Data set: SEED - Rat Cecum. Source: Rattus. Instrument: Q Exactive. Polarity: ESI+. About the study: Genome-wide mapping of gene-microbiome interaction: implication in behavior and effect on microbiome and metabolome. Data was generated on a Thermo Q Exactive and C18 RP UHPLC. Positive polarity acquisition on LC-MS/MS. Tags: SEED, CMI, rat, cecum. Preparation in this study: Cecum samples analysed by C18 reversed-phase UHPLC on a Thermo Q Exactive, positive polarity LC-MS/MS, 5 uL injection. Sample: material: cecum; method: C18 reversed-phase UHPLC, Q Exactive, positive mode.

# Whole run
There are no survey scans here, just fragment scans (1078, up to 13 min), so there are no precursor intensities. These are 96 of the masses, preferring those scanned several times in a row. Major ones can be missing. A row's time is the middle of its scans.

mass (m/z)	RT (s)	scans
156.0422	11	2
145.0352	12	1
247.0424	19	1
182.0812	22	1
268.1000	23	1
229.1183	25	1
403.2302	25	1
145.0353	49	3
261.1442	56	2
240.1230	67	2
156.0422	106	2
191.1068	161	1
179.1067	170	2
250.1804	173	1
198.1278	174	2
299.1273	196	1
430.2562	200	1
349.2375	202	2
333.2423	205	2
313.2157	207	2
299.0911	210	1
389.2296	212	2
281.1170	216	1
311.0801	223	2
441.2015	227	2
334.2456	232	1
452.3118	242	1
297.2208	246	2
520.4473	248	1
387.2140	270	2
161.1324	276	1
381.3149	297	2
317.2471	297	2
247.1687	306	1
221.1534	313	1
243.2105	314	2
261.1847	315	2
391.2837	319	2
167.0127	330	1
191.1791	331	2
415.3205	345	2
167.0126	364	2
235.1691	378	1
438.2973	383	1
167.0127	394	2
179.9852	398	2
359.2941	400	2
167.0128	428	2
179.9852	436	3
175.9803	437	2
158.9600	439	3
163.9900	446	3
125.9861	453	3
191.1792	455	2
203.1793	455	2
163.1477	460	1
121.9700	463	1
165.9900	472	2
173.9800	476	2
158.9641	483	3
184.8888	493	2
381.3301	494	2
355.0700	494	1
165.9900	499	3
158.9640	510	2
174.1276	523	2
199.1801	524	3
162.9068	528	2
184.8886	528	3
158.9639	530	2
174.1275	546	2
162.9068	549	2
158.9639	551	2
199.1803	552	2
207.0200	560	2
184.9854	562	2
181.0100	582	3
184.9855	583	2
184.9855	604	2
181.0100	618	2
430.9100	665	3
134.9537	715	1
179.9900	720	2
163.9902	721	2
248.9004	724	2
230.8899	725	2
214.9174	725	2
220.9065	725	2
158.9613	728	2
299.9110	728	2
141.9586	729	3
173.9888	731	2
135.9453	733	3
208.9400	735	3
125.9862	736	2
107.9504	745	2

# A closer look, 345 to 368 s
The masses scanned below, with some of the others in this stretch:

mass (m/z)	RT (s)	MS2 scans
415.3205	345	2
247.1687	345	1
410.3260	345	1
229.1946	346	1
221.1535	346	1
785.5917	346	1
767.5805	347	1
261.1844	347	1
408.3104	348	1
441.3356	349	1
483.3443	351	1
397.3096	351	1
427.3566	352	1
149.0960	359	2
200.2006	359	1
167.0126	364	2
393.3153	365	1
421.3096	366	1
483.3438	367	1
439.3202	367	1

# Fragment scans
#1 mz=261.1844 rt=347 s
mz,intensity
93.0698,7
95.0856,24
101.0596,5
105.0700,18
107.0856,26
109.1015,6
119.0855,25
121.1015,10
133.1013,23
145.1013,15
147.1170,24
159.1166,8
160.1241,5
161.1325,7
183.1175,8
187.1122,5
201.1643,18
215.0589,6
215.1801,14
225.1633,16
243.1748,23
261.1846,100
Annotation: The ion is C17H25O2+. Possibly formed in the source.
Peaks:
  93.0698: C7H9+
  95.0856: C7H11+
  101.0596: C5H9O2+
  105.0700: C8H9+
  107.0856: C8H11+
  109.1015: C8H13+
  119.0855: C9H11+
  121.1015: C9H13+
  133.1013: C10H13+
  145.1013: C11H13+
  147.1170: C11H15+
  159.1166: C12H15+
  160.1241: C12H16+•
  161.1325: C12H17+
  183.1175: C14H15+
  187.1122: C13H15O+ loss of C4H10O
  201.1643: C15H21+ loss of C2H4O2
  215.1801: C16H23+ loss of CH2O2
  225.1633: C17H21+ loss of 2 H2O
  243.1748: C17H23O+ loss of H2O
  261.1846: C17H25O2+ precursor

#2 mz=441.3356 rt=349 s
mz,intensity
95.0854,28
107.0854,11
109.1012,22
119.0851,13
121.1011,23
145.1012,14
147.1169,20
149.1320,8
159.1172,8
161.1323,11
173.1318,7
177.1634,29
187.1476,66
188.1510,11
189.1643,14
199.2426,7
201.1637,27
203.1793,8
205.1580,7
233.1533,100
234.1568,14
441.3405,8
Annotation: The ion is C29H45O3+.
Peaks:
  95.0854: C7H11+
  107.0854: C8H11+
  109.1012: C8H13+
  119.0851: C9H11+
  121.1011: C9H13+
  145.1012: C11H13+
  147.1169: C11H15+
  149.1320: C11H17+
  159.1172: C12H15+
  161.1323: C12H17+
  173.1318: C13H17+
  177.1634: C13H21+
  187.1476: C14H19+
  189.1643: C14H21+
  199.2426: C14H31+
  201.1637: C15H21+
  203.1793: C15H23+
  205.1580: C14H21O+
  233.1533: C15H21O2+
  441.3405: C29H45O3+ precursor

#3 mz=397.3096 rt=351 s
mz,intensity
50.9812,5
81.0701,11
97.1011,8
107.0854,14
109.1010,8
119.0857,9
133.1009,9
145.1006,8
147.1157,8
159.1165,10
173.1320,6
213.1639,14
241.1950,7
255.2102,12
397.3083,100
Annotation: The ion is C27H41O2+.
Peaks:
  81.0701: C6H9+
  97.1011: C7H13+
  107.0854: C8H11+
  109.1010: C8H13+
  119.0857: C9H11+
  133.1009: C10H13+
  145.1006: C11H13+
  159.1165: C12H15+
  173.1320: C13H17+
  213.1639: C16H21+
  241.1950: C18H25+
  255.2102: C19H27+
  397.3083: C27H41O2+ precursor

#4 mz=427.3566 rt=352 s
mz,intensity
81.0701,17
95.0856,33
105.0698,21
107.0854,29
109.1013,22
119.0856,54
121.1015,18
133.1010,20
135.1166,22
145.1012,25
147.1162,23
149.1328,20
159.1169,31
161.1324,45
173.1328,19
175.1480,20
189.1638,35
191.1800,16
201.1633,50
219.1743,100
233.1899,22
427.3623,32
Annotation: The ion is C29H47O2+. Likely class: Prenol lipids.
Peaks:
  81.0701: C6H9+
  95.0856: C7H11+
  105.0698: C8H9+
  107.0854: C8H11+
  109.1013: C8H13+
  119.0856: C9H11+
  121.1015: C9H13+
  133.1010: C10H13+
  135.1166: C10H15+
  145.1012: C11H13+
  147.1162: C11H15+
  149.1328: C11H17+
  159.1169: C12H15+
  161.1324: C12H17+
  173.1328: C13H17+
  175.1480: C13H19+
  189.1638: C14H21+
  191.1800: C14H23+
  201.1633: C15H21+
  219.1743: C15H23O+
  233.1899: C16H25O+

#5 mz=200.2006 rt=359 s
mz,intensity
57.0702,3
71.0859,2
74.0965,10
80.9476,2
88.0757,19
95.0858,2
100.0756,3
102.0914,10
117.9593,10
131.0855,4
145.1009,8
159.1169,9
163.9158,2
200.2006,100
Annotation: Ion C12H26NO+, likely [M+H]+ of C12H25NO; structure open.
Chance of each structure for C12H25NO [M+H]+:
  N,N-diethyloctanamide, CCCCCCCC(=O)N(CC)CC 38%
  Dodecanamide, CCCCCCCCCCCC(N)=O 7%
  other 55%
Peaks:
  57.0702: C4H9+
  71.0859: C5H11+
  74.0965: C4H12N+
  88.0757: C4H10NO+
  95.0858: C7H11+
  100.0756: C5H10NO+
  102.0914: C5H12NO+ loss of C7H14
  200.2006: C12H26NO+ precursor

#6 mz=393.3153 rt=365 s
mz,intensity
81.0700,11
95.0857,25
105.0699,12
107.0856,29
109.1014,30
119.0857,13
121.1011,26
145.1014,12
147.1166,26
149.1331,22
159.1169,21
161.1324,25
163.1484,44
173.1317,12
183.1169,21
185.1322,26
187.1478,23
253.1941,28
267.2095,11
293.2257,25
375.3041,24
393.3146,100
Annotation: The ion is C28H41O+.
Peaks:
  81.0700: C6H9+
  95.0857: C7H11+
  105.0699: C8H9+
  107.0856: C8H11+
  109.1014: C8H13+
  119.0857: C9H11+
  121.1011: C9H13+
  145.1014: C11H13+
  147.1166: C11H15+
  149.1331: C11H17+
  159.1169: C12H15+
  161.1324: C12H17+
  163.1484: C12H19+
  173.1317: C13H17+
  183.1169: C14H15+
  185.1322: C14H17+
  187.1478: C14H19+
  253.1941: C19H25+
  293.2257: C22H29+
  375.3041: C28H39+ loss of H2O
  393.3146: C28H41O+ precursor

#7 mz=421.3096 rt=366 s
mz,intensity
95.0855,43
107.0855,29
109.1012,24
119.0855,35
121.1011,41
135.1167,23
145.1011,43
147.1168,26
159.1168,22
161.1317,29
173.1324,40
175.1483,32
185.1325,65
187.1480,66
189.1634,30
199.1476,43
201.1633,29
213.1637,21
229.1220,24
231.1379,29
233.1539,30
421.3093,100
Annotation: The ion is C29H41O2+.
Peaks:
  95.0855: C7H11+
  107.0855: C8H11+
  109.1012: C8H13+
  119.0855: C9H11+
  121.1011: C9H13+
  135.1167: C10H15+
  145.1011: C11H13+
  147.1168: C11H15+
  159.1168: C12H15+
  161.1317: C12H17+
  173.1324: C13H17+
  175.1483: C13H19+
  185.1325: C14H17+
  187.1480: C14H19+
  189.1634: C14H21+
  199.1476: C15H19+
  201.1633: C15H21+
  213.1637: C16H21+
  229.1220: C15H17O2+
  231.1379: C15H19O2+
  233.1539: C15H21O2+
  421.3093: C29H41O2+ precursor

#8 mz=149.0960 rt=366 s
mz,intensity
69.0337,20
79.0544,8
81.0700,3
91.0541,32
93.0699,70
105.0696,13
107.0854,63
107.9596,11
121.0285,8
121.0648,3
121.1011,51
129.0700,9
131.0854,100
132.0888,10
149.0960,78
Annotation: The ion is C10H13O+.
Peaks:
  69.0337: C4H5O+ loss of C6H8
  79.0544: C6H7+ loss of C4H6O
  91.0541: C7H7+ loss of C3H6O
  93.0699: C7H9+ loss of C3H4O
  105.0696: C8H9+ loss of C2H4O
  107.0854: C8H11+ loss of C2H2O
  121.1011: C9H13+ loss of CO
  131.0854: C10H11+ loss of H2O
  149.0960: C10H13O+ precursor

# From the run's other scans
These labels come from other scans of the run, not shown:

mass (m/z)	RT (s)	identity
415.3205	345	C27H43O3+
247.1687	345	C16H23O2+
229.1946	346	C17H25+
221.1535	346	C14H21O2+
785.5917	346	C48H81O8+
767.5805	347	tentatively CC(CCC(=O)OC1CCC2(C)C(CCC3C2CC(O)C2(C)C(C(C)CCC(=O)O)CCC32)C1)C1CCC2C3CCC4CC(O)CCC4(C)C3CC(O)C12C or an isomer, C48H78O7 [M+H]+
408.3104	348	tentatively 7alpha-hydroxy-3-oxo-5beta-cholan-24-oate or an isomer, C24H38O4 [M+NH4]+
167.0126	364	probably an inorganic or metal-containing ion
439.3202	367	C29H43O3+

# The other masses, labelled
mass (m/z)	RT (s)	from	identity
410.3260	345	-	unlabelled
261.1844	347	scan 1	C17H25O2+
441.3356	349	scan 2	C29H45O3+
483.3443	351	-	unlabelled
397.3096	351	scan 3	C27H41O2+
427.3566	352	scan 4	C29H47O2+
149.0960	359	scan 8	C10H13O+
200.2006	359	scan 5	probably C12H25NO [M+H]+
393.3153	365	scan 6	C28H41O+
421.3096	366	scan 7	C29H41O2+
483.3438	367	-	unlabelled